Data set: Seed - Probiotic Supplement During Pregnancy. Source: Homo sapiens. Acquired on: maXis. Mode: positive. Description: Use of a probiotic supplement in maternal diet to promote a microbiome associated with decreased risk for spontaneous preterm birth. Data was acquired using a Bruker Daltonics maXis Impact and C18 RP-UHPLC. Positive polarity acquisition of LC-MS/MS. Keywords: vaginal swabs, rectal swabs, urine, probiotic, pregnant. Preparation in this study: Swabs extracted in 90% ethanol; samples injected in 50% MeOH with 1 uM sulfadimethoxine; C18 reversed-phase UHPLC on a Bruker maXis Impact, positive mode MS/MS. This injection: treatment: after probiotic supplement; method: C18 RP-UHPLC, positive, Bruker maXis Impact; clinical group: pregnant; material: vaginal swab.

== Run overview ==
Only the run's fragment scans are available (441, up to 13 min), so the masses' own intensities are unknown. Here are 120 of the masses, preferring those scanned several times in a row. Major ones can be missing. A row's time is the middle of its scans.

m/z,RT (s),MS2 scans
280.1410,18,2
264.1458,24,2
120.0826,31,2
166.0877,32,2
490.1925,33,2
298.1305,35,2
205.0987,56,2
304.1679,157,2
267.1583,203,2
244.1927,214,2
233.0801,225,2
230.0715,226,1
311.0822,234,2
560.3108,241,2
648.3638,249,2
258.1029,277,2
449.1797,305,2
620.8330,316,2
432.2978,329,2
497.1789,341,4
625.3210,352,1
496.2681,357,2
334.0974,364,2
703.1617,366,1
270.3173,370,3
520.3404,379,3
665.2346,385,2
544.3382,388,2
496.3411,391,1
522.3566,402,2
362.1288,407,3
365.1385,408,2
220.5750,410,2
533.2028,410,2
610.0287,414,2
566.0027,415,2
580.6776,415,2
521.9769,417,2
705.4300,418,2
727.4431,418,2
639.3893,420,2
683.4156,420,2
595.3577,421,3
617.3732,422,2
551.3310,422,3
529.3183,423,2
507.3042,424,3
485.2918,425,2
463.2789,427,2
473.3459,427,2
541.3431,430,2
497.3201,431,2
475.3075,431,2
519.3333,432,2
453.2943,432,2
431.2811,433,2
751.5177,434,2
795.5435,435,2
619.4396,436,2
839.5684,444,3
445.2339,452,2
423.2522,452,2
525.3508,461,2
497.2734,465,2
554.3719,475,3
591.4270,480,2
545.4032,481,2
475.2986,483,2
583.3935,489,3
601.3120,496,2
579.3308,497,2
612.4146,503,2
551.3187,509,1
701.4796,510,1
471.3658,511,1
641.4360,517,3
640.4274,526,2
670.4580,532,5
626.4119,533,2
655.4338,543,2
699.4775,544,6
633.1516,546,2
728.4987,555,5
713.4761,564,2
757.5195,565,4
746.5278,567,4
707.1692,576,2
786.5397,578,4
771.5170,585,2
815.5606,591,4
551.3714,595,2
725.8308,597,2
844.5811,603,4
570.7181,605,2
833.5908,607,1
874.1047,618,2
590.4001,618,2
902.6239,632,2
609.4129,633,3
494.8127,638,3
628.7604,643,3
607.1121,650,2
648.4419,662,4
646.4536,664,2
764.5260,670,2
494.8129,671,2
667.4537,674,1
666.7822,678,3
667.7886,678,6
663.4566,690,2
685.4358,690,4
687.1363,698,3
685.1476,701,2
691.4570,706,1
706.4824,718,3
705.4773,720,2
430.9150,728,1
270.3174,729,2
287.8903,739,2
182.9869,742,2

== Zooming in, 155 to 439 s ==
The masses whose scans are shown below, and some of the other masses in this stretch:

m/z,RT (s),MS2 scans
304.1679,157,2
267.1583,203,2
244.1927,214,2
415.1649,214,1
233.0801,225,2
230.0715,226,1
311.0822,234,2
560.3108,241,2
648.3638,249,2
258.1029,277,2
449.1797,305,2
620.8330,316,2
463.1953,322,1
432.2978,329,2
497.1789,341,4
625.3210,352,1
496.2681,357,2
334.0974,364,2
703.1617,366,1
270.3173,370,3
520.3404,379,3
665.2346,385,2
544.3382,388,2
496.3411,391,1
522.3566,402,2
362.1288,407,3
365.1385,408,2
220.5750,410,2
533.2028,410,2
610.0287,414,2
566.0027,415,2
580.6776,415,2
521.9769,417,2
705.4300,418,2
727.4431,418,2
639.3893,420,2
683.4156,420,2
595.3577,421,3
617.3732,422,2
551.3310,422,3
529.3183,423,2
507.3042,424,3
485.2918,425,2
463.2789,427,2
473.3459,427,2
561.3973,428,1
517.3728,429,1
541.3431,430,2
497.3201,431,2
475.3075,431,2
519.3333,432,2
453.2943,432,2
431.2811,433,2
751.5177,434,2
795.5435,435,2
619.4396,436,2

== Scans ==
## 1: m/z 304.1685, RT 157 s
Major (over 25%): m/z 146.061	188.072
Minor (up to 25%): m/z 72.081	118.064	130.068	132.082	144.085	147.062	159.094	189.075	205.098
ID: Tentatively Val-trp, CC(C)C(N)C(=O)NC(Cc1c[nH]c2ccccc12)C(=O)O or a related isomer (C16H21N3O3, [M+H]+). Class: Carboxylic acids and derivatives.
Peaks:
205.098 = C11H13N2O2+
188.072 = C11H10NO2+
146.061 = C9H8NO+
132.082 = C9H10N+
118.064 = C8H8N+
72.081 = C4H10N+

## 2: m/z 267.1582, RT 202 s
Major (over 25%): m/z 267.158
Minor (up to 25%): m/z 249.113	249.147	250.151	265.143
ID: Tentatively Brassylic acid, O=C(O)CCCCCCCCCCCC(=O)O or a related isomer (C13H24O4, [M+Na]+).
Possible structures for C13H24O4 [M+Na]+ (probability):
Brassylic acid, O=C(O)CCCCCCCCCCCC(=O)O (0.41)
7-Megastigmene-3,5,6,9-tetraol, CC(O)C=CC1(O)C(C)(C)CC(O)CC1(C)O (0.03)
not listed (0.56)
Peaks:
267.158 = C13H24NaO4+ (precursor)
249.147 = C13H22NaO3+

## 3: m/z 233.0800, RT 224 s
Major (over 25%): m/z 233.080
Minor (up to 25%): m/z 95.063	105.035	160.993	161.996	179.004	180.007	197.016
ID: The ion is C11H14NaO4+.

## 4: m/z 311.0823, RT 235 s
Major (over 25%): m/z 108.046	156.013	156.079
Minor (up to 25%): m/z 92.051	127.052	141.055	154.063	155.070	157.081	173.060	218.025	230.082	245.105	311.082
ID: [M+H]+ of C12H14N4O4S, probably Sulfadimethoxine, COc1cc(NS(=O)(=O)c2ccc(N)cc2)nc(OC)n1.
Possible structures for C12H14N4O4S [M+H]+ (probability):
Sulfadimethoxine, COc1cc(NS(=O)(=O)c2ccc(N)cc2)nc(OC)n1 (0.79)
sulphamoprine, COc1cc(OC)nc(NS(=O)(=O)c2ccc(N)cc2)n1 (0.09)
Sulfadoxine, COc1ncnc(NS(=O)(=O)c2ccc(N)cc2)c1OC (0.05)
not listed (0.07)
Peaks:
311.082 = C12H15N4O4S+ (precursor)
245.105 = C12H13N4O2+
218.025 = C6H8N3O4S+ (piece *S(=O)(=O)Nc1cc(OC)nc(OC)n1)
156.013 = C6H6NO2S+ (piece *S(=O)(=O)c1ccc(N)cc1)
155.070 = C8H11O3+
141.055 = C7H9O3+

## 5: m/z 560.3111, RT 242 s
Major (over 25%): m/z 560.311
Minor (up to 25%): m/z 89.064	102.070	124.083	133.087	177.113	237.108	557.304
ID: Ion C27H46NO11+, likely [M+NH4]+ of C27H42O11; structure open. Class: Steroids and steroid derivatives. A better scan would help confirm this.
Possible structures for C27H42O11 [M+NH4]+ (probability):
CC12CCC(OC3OC(C(=O)O)C(O)C(O)C3O)CC1CCC1C2C(O)CC2(C)C1CCC2(O)C(=O)CO (0.09)
Cortolone-3-glucuronide, CC12CC(OC3OC(C(=O)O)C(O)C(O)C3O)CCC1CCC1C2C(=O)CC2(C)C1CCC2(O)C(O)CO (0.07)
not listed (0.84)
Peaks:
560.311 = C27H46NO11+ (precursor)
177.113 = C8H17O4+
133.087 = C6H13O3+

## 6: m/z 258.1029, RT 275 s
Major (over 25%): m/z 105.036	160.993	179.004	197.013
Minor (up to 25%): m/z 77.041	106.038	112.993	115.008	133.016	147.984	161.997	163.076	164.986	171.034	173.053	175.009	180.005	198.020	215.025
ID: Likely metal adduct ion.

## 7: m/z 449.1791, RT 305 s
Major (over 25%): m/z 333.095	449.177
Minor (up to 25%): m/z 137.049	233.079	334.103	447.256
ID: Tentative composition C21H30NaO9+. A better scan would help confirm this.
Peaks:
449.177 = C21H30NaO9+ (precursor)
333.095 = C15H18NaO7+

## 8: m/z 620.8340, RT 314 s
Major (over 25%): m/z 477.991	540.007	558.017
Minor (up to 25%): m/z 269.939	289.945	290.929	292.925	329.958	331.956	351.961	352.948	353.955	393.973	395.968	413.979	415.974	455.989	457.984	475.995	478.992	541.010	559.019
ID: Likely inorganic or metal-containing ion. A better scan would help confirm this.

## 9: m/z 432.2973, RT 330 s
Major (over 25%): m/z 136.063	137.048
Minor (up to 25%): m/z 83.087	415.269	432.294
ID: Ion C23H38N5O3+, likely [M+H]+ of C23H37N5O3; structure open. A better scan would help confirm this.
Possible structures for C23H37N5O3 [M+H]+ (probability):
O=C(O)CCCCCCCCCCCCCCCCC(=O)Nc1ncnc2nc[nH]c12 (in silico) (0.12)
not listed (0.88)
Peaks:
432.294 = C23H38N5O3+ (precursor)
415.269 = C23H35N4O3+

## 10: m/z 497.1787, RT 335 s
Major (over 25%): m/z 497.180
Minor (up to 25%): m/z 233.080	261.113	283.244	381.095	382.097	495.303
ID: Tentative composition C25H30NaO9+.
Peaks:
497.180 = C25H30NaO9+ (precursor)
381.095 = C19H18NaO7+

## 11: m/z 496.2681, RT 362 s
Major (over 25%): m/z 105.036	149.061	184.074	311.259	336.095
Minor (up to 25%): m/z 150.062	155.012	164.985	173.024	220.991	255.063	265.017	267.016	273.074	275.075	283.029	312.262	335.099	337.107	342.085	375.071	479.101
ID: Ion C22H43NO9P+, likely [M+H]+ of C22H42NO9P; structure open. A better scan would help confirm this.
Peaks:
337.107 = C13H22O8P+
311.259 = C19H35O3+
273.074 = C8H18O8P+
149.061 = C9H9O2+

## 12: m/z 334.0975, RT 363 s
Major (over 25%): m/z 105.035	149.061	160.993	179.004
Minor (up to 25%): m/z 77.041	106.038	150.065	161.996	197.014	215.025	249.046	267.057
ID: Formula candidates: C11H21NNaO7S+ 0.59. Top candidate: [M+Na]+ of C11H21NO7S. Assuming C11H21NNaO7S+: assigned product ions: 267.057 C9H15O7S+, 249.046 C9H13O6S+, 197.014 C5H9O6S+. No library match.

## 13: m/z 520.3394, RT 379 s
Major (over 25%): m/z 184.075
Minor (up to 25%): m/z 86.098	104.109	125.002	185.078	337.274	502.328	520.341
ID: Tentatively the lipid LPC 18:2 (C26H50NO7P, [M+H]+).
Peaks:
520.341 = C26H51NO7P+ (precursor)
337.274 = C21H37O3+
125.002 = C2H6O4P+
104.109 = C5H14NO+
86.098 = C5H12N+

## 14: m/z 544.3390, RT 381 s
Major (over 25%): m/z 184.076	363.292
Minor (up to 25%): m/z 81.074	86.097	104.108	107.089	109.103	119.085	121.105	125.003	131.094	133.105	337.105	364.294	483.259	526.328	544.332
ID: Tentatively the lipid LPC 20:4 (C28H50NO7P, [M+H]+). A better scan would help confirm this.
Peaks:
526.328 = C28H49NO6P+
363.292 = C23H39O3+
184.076 = C12H10NO+
119.085 = C9H11+
109.103 = C8H13+
104.108 = C5H14NO+
86.097 = C5H12N+

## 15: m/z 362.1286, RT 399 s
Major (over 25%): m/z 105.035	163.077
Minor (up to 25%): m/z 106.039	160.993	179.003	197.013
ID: No formula scored well. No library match.

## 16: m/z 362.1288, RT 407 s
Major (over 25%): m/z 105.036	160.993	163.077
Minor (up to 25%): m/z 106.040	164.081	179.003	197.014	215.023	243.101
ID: No formula scored well. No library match.

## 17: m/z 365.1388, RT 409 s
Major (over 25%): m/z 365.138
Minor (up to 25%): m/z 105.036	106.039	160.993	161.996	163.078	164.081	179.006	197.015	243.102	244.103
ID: The ion is C20H22NaO5+.

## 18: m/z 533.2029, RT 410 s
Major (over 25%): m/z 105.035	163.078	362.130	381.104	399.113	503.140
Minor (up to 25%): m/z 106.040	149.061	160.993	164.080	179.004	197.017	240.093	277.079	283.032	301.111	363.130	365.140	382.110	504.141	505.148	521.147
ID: Tentative composition C26H26FN8O4+. The call may need more than this one scan.
Possible structures for C26H25FN8O4 [M+H]+ (probability):
C#CCN(Cc1cc2c(=O)[nH]c(C)nc2cc1C)c1ccc(C(=O)NC(CCc2nn[nH]n2)C(=O)O)c(F)c1 (0.50)
not listed (0.50)
Peaks:
240.093 = C14H11FN3+
163.078 = C7H12FO3+

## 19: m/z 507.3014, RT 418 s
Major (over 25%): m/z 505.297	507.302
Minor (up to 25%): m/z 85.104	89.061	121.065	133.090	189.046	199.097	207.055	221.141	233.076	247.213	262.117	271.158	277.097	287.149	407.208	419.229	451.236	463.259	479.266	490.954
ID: Precursor loses C4H8 to 451.236. Fragments with one fitting formula: 89.061 C4H9O2+. No formula scored well. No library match.

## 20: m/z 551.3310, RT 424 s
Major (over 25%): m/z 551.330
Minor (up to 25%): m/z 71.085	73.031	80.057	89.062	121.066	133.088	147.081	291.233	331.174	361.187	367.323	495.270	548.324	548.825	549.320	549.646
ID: Precursor loses C4H8 to 495.270. Fragments with one fitting formula: 71.085 C5H11+. No formula scored well. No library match.

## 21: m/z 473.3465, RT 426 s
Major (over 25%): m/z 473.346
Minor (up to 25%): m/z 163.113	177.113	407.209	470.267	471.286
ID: Tentative composition C24H50NaO7+. A better scan would help confirm this.

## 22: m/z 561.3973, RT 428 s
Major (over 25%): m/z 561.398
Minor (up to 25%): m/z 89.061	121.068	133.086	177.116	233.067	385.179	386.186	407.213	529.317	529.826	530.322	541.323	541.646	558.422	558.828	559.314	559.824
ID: Tentative composition C28H58NaO9+.

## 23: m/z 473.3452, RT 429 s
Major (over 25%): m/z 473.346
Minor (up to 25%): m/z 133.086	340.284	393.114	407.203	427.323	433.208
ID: Tentative composition C24H50NaO7+. A better scan would help confirm this.

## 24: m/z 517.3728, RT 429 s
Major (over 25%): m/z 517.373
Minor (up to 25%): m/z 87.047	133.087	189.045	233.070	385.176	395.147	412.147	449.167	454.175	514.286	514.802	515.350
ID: Tentative composition C26H54NaO8+. A better scan would help confirm this.

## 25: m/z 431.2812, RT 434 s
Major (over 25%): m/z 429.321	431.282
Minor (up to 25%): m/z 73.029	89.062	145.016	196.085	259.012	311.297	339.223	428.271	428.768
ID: Fragments with one fitting formula: 89.062 C4H9O2+, 73.029 C3H5O2+. Possible markers: 89.062 (polyethylene glycol unit). No formula scored well. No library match.

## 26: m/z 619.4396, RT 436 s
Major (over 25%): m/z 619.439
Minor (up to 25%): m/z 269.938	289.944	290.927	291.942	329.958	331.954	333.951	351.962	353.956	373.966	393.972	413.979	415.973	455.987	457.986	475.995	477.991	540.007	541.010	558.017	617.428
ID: The ion is C31H64NaO10+. This ion alone may not settle the call.

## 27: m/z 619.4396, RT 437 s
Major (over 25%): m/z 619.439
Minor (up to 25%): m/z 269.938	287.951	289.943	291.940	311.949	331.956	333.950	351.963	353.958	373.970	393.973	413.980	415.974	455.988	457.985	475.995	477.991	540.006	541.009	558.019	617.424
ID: The ion is C31H64NaO10+. This ion alone may not settle the call.

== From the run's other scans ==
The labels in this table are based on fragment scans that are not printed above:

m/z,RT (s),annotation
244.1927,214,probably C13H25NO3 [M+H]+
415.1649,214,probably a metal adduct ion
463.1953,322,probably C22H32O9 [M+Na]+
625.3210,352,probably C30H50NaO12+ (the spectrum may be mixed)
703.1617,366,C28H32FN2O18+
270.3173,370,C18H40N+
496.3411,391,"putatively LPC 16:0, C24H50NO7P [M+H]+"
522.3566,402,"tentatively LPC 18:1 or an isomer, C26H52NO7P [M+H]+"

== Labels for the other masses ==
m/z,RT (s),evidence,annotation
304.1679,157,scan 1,"tentatively Val-trp or an isomer, C16H21N3O3 [M+H]+"
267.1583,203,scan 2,"tentatively Brassylic acid or an isomer, C13H24O4 [M+Na]+, usually a lab contaminant"
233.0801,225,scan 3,probably C11H14NaO4+
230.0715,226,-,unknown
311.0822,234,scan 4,"likely Sulfadimethoxine, C12H14N4O4S [M+H]+, often an added standard"
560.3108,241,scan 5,"probably C27H42O11 [M+NH4]+, in a PEG-type series, so probably a contaminant"
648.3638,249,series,"likely an ethoxylated polymer, one of a series with steps of C2H4O"
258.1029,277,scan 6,probably a metal adduct ion
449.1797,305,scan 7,tentatively C21H30NaO9+
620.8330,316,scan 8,probably an inorganic or metal-containing ion
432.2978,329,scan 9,probably C23H37N5O3 [M+H]+
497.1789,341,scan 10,tentatively C25H30NaO9+
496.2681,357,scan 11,probably C22H42NO9P [M+H]+
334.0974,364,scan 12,unknown
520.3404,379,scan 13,"tentatively LPC 18:2, C26H50NO7P [M+H]+"
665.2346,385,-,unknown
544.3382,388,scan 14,"tentatively LPC 20:4, C28H50NO7P [M+H]+"
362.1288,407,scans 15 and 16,unknown
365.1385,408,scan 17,probably C20H22NaO5+
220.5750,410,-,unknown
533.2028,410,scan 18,tentatively C26H26FN8O4+
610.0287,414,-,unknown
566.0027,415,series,"likely an ethoxylated polymer, one of a series with steps of C2H4O"
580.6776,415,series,"likely an ethoxylated polymer, one of a series with steps of C2H4O"
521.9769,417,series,"likely an ethoxylated polymer, one of a series with steps of C2H4O"
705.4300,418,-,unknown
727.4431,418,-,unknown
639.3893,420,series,"likely an ethoxylated polymer, one of a series with steps of C2H4O"
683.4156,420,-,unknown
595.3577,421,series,"likely an ethoxylated polymer, one of a series with steps of C2H4O"
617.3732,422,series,"likely an ethoxylated polymer, one of a series with steps of C2H4O"
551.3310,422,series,"likely an ethoxylated polymer, one of a series with steps of C2H4O"
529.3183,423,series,"likely an ethoxylated polymer, one of a series with steps of C2H4O"
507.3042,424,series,"likely an ethoxylated polymer, one of a series with steps of C2H4O"
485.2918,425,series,"likely an ethoxylated polymer, one of a series with steps of C2H4O"
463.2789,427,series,"likely an ethoxylated polymer, one of a series with steps of C2H4O"
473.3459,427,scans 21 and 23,tentatively C24H50NaO7+
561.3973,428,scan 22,tentatively C28H58NaO9+
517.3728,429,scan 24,tentatively C26H54NaO8+
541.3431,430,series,"likely an ethoxylated polymer, one of a series with steps of C2H4O"
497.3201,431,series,"likely an ethoxylated polymer, one of a series with steps of C2H4O"
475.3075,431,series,"likely an ethoxylated polymer, one of a series with steps of C2H4O"
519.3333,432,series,"likely an ethoxylated polymer, one of a series with steps of C2H4O"
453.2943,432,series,"likely an ethoxylated polymer, one of a series with steps of C2H4O"
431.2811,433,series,"likely an ethoxylated polymer, one of a series with steps of C2H4O"
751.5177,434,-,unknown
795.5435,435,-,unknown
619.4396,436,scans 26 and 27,probably C31H64NaO10+